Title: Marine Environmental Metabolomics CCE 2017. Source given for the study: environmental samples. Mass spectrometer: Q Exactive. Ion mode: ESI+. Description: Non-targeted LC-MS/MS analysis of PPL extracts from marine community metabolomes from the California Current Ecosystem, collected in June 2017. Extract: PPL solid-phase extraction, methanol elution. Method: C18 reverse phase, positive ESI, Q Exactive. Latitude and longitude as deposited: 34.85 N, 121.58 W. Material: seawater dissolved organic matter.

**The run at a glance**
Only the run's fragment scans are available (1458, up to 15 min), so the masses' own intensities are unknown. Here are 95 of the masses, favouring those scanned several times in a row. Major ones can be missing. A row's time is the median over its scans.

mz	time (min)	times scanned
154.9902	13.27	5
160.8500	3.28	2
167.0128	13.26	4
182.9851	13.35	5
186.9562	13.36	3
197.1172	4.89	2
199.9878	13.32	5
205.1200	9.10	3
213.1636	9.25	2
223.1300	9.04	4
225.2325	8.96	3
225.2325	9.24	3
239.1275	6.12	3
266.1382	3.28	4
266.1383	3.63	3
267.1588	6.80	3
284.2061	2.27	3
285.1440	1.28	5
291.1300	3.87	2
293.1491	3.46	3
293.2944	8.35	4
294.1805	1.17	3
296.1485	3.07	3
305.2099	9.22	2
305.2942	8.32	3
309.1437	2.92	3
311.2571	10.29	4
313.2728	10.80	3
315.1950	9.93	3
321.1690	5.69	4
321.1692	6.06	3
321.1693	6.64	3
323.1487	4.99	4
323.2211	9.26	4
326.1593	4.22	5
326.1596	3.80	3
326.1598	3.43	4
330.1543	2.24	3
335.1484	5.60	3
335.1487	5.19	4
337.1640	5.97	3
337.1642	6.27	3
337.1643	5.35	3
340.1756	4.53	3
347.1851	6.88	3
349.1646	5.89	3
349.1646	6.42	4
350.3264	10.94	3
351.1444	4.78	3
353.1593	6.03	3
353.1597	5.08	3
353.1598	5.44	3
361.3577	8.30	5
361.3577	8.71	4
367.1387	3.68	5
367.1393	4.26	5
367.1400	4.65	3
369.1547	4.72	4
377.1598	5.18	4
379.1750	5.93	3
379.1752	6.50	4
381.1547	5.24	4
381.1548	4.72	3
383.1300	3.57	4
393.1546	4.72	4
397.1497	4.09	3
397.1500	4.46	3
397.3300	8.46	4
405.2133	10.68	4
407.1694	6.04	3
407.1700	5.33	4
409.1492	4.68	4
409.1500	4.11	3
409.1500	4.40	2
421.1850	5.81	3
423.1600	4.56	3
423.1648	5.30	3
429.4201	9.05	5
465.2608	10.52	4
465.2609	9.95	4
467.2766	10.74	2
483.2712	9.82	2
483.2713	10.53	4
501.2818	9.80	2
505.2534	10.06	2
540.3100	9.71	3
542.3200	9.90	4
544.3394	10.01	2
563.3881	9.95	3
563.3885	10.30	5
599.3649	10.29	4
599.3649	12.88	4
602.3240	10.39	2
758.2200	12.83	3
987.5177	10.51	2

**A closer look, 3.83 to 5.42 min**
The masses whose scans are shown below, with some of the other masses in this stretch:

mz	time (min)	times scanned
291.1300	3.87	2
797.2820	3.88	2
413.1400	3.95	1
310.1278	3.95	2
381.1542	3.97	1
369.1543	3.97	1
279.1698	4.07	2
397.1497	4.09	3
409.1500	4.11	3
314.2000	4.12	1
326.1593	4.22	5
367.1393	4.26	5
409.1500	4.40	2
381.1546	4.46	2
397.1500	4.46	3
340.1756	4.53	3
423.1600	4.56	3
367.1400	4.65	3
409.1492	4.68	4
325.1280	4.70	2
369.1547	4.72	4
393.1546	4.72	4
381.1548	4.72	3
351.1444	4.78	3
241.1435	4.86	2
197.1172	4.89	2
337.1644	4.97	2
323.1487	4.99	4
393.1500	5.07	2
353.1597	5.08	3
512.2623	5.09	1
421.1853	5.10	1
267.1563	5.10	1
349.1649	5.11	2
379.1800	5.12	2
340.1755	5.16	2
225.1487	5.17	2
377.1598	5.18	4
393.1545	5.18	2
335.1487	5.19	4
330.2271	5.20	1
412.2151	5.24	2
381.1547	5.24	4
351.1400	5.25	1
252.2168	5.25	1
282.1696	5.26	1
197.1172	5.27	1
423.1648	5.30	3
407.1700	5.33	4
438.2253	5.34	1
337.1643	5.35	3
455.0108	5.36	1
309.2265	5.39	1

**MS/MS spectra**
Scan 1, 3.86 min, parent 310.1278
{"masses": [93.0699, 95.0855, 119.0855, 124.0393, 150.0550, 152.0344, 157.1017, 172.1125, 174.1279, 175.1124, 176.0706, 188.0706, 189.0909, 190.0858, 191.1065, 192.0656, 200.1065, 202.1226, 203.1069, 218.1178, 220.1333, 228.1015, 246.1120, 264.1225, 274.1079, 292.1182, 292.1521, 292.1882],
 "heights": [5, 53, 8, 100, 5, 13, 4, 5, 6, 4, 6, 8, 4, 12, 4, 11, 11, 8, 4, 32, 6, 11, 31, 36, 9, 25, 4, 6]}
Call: Reads as calcium adduct ion (CaC12H25NO4Na+). (p = 0.56)

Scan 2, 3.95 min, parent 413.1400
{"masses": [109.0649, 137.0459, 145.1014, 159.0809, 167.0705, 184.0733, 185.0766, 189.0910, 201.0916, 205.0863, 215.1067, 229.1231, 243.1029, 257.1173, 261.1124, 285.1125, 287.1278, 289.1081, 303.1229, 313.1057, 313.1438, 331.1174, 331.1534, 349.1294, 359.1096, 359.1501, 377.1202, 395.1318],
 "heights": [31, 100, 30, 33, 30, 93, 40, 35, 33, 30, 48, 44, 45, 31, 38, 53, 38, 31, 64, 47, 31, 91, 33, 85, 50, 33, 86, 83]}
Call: Reads as calcium adduct ion (CaC14H31NO8S+). A better scan would help confirm this. (p = 0.83)

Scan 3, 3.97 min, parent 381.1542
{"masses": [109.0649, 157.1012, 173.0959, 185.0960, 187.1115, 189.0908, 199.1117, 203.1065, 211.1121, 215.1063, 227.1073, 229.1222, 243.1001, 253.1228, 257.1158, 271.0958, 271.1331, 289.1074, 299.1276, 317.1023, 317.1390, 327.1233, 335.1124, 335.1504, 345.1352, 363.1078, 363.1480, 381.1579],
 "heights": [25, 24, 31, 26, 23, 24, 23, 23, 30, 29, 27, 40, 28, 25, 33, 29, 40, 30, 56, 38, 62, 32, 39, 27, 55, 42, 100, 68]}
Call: Mass differences fit C2H6O to 335.1124, 3 H2O to 327.1233, CH2O2 + H2O to 317.1390. Low-mass fragments fit 157.1012 C12H13+, 109.0649 C7H9O+.

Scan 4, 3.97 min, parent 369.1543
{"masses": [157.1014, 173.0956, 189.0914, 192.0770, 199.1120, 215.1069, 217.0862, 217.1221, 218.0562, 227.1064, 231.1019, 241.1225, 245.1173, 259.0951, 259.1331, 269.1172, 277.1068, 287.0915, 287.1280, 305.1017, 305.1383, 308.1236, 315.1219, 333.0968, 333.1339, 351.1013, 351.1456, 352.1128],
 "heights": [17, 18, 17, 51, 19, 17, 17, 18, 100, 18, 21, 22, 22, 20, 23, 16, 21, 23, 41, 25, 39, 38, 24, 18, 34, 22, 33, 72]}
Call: Ion C18H25O8+, likely [M+H]+ of C18H24O8; structure open. (p = 0.94)

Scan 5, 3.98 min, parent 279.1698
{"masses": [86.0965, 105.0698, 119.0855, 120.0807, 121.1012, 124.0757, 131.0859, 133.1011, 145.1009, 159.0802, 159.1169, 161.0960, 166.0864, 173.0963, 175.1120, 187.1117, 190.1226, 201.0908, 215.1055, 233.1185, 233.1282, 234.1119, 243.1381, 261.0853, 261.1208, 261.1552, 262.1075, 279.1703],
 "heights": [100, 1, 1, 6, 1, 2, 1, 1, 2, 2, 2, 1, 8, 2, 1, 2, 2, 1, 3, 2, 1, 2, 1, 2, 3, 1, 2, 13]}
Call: [M+H]+ of C15H22N2O3; a weak lead is H-Leu-Phe-OH, CC(C)CC(N)C(=O)NC(Cc1ccccc1)C(=O)O or something close to it. (p = 0.59).
Chance of each structure for C15H22N2O3 [M+H]+: H-Leu-Phe-OH, CC(C)CC(N)C(=O)NC(Cc1ccccc1)C(=O)O (27%) | H-Ile-Phe, CCC(C)C(N)C(=O)NC(Cc1ccccc1)C(=O)O (7%) | other (66%)

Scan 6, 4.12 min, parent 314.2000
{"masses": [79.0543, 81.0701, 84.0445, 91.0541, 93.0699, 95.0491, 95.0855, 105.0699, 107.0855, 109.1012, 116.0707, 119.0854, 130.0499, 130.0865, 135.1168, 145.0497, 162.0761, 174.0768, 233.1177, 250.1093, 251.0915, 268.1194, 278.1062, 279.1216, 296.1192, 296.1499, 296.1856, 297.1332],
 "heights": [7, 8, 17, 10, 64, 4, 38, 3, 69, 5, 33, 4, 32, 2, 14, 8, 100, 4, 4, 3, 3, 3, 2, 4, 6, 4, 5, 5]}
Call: Low-mass fragments fit 135.1168 C10H15+, 107.0855 C8H11+, 95.0855 C7H11+, 93.0699 C7H9+, 84.0445 C4H6NO+.

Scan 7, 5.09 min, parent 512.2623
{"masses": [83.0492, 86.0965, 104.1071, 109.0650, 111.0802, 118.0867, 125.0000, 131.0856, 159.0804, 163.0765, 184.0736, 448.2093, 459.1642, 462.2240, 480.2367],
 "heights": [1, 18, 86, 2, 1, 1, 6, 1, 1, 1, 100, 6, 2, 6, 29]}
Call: Tentatively the lipid PC 14:1;O2 (C22H42NO10P, [M+H]+). (p = 0.87)

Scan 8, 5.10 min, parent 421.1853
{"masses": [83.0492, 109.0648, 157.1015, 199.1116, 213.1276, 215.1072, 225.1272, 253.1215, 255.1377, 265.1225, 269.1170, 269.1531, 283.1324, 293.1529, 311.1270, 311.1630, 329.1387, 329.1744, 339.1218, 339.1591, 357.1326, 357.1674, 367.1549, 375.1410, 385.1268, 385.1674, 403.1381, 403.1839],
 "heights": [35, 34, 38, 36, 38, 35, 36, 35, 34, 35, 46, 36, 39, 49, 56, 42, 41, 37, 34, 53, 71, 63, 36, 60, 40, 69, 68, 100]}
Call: Ion C22H29O8+, likely [M+H]+ of C22H28O8; structure open. (p = 0.86)

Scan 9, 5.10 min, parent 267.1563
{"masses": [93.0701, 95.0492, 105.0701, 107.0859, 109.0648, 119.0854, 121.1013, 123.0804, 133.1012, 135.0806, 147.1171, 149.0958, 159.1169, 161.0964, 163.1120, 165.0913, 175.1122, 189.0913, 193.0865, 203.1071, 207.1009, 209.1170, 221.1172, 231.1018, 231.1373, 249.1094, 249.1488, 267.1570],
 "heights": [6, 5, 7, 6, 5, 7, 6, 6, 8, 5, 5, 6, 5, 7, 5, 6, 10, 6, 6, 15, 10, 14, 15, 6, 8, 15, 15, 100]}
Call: Tentative composition C13H24NaO4+. The call may need more than this one scan. (p = 0.77)

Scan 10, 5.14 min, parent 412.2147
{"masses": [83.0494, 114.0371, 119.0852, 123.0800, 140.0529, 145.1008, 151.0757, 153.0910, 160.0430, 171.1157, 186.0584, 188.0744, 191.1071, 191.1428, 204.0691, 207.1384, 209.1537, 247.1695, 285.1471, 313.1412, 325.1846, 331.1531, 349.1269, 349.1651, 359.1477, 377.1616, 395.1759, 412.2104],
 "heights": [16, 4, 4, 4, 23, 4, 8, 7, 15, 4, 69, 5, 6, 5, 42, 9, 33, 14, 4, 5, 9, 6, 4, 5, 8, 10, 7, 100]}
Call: Tentative formulas, best first: C21H34NO5S+, score 0.70. Low-mass fragments fit 151.0757 C9H11O2+, 119.0852 C9H11+, 83.0494 C5H7O+.

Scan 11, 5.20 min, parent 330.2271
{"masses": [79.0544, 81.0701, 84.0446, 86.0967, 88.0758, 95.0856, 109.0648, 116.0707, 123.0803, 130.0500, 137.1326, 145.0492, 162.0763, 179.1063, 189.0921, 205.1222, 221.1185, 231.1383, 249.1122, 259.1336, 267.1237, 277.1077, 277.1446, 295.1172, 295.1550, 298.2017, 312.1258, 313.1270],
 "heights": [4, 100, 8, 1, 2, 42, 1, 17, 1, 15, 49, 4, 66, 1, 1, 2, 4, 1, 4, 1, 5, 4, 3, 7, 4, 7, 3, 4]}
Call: Ion C17H32NO5+, likely [M+H]+ of C17H31NO5; structure open. (p = 0.73)

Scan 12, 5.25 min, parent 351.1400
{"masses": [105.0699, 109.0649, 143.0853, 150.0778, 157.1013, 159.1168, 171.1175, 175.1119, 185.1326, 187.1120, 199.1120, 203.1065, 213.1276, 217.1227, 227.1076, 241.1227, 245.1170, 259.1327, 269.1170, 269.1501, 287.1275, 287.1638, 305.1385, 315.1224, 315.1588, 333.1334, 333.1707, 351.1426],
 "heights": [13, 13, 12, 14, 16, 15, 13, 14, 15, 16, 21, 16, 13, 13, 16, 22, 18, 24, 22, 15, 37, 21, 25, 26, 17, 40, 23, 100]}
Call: Low-mass fragments fit 159.1168 C12H15+, 157.1013 C12H13+, 143.0853 C11H11+, 109.0649 C7H9O+, 105.0699 C8H9+.

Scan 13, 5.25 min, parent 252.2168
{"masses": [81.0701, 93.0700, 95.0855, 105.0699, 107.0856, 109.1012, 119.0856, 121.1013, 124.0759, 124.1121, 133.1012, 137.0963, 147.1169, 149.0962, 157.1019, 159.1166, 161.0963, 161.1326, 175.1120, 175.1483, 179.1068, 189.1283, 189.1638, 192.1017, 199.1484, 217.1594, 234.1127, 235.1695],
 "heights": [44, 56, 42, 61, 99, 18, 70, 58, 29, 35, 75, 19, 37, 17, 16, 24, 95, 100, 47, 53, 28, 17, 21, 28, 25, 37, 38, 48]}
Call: Tentative composition C12H30NO4+. The call may need more than this one scan.

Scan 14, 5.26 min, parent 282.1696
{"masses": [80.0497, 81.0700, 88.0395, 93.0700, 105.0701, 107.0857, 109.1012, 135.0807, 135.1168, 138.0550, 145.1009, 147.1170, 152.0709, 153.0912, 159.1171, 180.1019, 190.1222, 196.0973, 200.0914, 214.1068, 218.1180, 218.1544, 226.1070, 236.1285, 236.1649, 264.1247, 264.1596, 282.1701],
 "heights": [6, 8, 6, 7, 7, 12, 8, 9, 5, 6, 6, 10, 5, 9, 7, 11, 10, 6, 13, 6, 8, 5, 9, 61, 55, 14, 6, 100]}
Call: [M+H]+ of C15H23NO4, probably Dainic Acid A, CC(C)=CCC=C(C)C1CNC(C(=O)O)C1CC(=O)O. (p = 0.82).
Chance of each structure for C15H23NO4 [M+H]+: Dainic Acid A, CC(C)=CCC=C(C)C1CNC(C(=O)O)C1CC(=O)O (82%) | other (18%)

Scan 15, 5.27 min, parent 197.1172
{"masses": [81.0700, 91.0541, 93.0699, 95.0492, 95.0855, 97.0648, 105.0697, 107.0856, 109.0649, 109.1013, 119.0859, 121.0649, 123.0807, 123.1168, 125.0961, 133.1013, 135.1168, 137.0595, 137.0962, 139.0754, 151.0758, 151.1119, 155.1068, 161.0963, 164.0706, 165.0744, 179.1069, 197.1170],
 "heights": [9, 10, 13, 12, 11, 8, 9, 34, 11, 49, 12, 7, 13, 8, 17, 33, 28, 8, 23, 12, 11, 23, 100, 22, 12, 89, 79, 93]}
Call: Tentatively Loliolide, CC1(C)CC(O)CC2(C)OC(=O)C=C12 (C11H16O3, [M+H]+). (p = 0.54).
Chance of each structure for C11H16O3 [M+H]+: Loliolide, CC1(C)CC(O)CC2(C)OC(=O)C=C12 (54%) | 2-acetyl-4,4,6-trimethylcyclohexane-1,3-dione, CC(=O)C1C(=O)C(C)CC(C)(C)C1=O (3%) | other (43%)

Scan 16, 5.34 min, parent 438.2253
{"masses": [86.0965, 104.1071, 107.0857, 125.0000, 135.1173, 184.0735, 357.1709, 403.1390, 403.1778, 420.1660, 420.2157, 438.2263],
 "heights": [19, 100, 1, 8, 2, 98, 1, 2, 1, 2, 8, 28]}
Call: Ion C19H37NO8P+, likely [M+H]+ of C19H36NO8P; structure open. (p = 0.83)

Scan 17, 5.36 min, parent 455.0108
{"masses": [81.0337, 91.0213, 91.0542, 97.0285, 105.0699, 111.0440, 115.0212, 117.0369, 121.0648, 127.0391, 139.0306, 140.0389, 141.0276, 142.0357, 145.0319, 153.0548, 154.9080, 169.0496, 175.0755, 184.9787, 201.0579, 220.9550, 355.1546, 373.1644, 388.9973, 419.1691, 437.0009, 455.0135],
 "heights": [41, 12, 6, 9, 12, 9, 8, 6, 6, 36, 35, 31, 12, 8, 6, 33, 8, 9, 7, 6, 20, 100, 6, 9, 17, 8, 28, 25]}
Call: Mass differences fit H2O to 437.0009. Low-mass fragments fit 153.0548 C8H9O3+, 127.0391 C6H7O3+, 105.0699 C8H9+, 97.0285 C5H5O2+, 81.0337 C5H5O+.

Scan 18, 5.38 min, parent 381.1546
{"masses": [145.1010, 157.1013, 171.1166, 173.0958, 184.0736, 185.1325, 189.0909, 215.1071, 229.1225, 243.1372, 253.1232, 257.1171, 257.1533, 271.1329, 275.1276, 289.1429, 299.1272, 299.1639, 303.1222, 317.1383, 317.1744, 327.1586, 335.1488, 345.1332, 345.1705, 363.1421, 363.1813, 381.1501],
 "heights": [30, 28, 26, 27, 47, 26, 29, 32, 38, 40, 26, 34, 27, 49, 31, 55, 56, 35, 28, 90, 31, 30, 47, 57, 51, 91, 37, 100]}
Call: Mass differences fit 2 H2O to 345.1332, CH2O2 to 335.1488, CH2O2 + H2O to 317.1383. Low-mass fragments fit 171.1166 C13H15+, 157.1013 C12H13+.

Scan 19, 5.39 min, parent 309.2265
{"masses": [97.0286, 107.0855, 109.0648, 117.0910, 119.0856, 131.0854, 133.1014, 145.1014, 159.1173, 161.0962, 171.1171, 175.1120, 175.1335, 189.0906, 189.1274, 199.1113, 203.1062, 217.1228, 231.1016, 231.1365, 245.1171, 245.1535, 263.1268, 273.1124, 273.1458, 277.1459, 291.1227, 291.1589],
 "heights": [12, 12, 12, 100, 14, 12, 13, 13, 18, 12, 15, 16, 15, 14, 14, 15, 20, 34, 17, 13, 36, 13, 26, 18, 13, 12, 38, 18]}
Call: Ion C15H33O6+, likely [M+H]+ of C15H32O6; structure open. Some main peaks are unassigned, so the spectrum may be mixed.

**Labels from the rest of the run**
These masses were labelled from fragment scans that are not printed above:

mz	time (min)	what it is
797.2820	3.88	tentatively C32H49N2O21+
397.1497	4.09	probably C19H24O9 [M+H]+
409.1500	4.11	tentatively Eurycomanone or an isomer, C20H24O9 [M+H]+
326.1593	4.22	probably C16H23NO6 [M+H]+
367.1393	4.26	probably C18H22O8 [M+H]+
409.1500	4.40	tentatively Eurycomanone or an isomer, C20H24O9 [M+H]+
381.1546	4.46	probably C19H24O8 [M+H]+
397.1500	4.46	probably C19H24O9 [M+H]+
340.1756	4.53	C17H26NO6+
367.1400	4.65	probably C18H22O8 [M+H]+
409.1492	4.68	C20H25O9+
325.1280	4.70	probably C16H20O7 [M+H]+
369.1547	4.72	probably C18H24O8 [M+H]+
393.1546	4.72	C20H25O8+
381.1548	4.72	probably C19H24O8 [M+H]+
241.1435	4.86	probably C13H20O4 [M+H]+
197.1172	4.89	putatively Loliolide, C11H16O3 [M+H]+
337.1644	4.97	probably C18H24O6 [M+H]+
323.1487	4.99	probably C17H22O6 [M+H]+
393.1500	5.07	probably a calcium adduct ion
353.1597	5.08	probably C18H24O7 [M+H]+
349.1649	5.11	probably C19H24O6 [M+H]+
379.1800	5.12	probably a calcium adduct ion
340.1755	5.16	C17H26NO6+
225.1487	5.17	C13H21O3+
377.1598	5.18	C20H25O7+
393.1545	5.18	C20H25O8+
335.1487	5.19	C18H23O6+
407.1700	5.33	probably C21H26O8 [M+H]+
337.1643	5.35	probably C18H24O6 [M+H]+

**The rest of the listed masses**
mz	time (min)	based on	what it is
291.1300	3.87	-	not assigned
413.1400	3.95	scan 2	probably a calcium adduct ion
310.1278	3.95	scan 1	probably a calcium adduct ion
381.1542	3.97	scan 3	not assigned
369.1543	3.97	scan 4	probably C18H24O8 [M+H]+
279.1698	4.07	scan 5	tentatively H-Leu-Phe-OH or an isomer, C15H22N2O3 [M+H]+
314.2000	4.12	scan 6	not assigned
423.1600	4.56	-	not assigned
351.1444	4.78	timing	probably [M+H-H2O]+ of the molecule that gives 369.1547 (C18H24O8)
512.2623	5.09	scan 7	tentatively PC 14:1;O2, C22H42NO10P [M+H]+
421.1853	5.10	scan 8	probably C22H28O8 [M+H]+
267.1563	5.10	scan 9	tentatively C13H24NaO4+
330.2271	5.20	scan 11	probably C17H31NO5 [M+H]+
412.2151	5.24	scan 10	not assigned
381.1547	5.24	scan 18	not assigned
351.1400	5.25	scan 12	not assigned
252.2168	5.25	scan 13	tentatively C12H30NO4+
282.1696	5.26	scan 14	likely Dainic Acid A, C15H23NO4 [M+H]+
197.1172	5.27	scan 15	tentatively Loliolide, C11H16O3 [M+H]+
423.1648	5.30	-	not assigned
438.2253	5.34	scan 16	probably C19H36NO8P [M+H]+
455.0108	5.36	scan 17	not assigned
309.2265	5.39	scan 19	probably C15H32O6 [M+H]+ (the spectrum may be mixed)

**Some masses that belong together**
- At 4.72 min, 2 masses probably come from one molecule, C18H24O8: 369.1547 [M+H]+ and 351.1444 [M+H-H2O]+.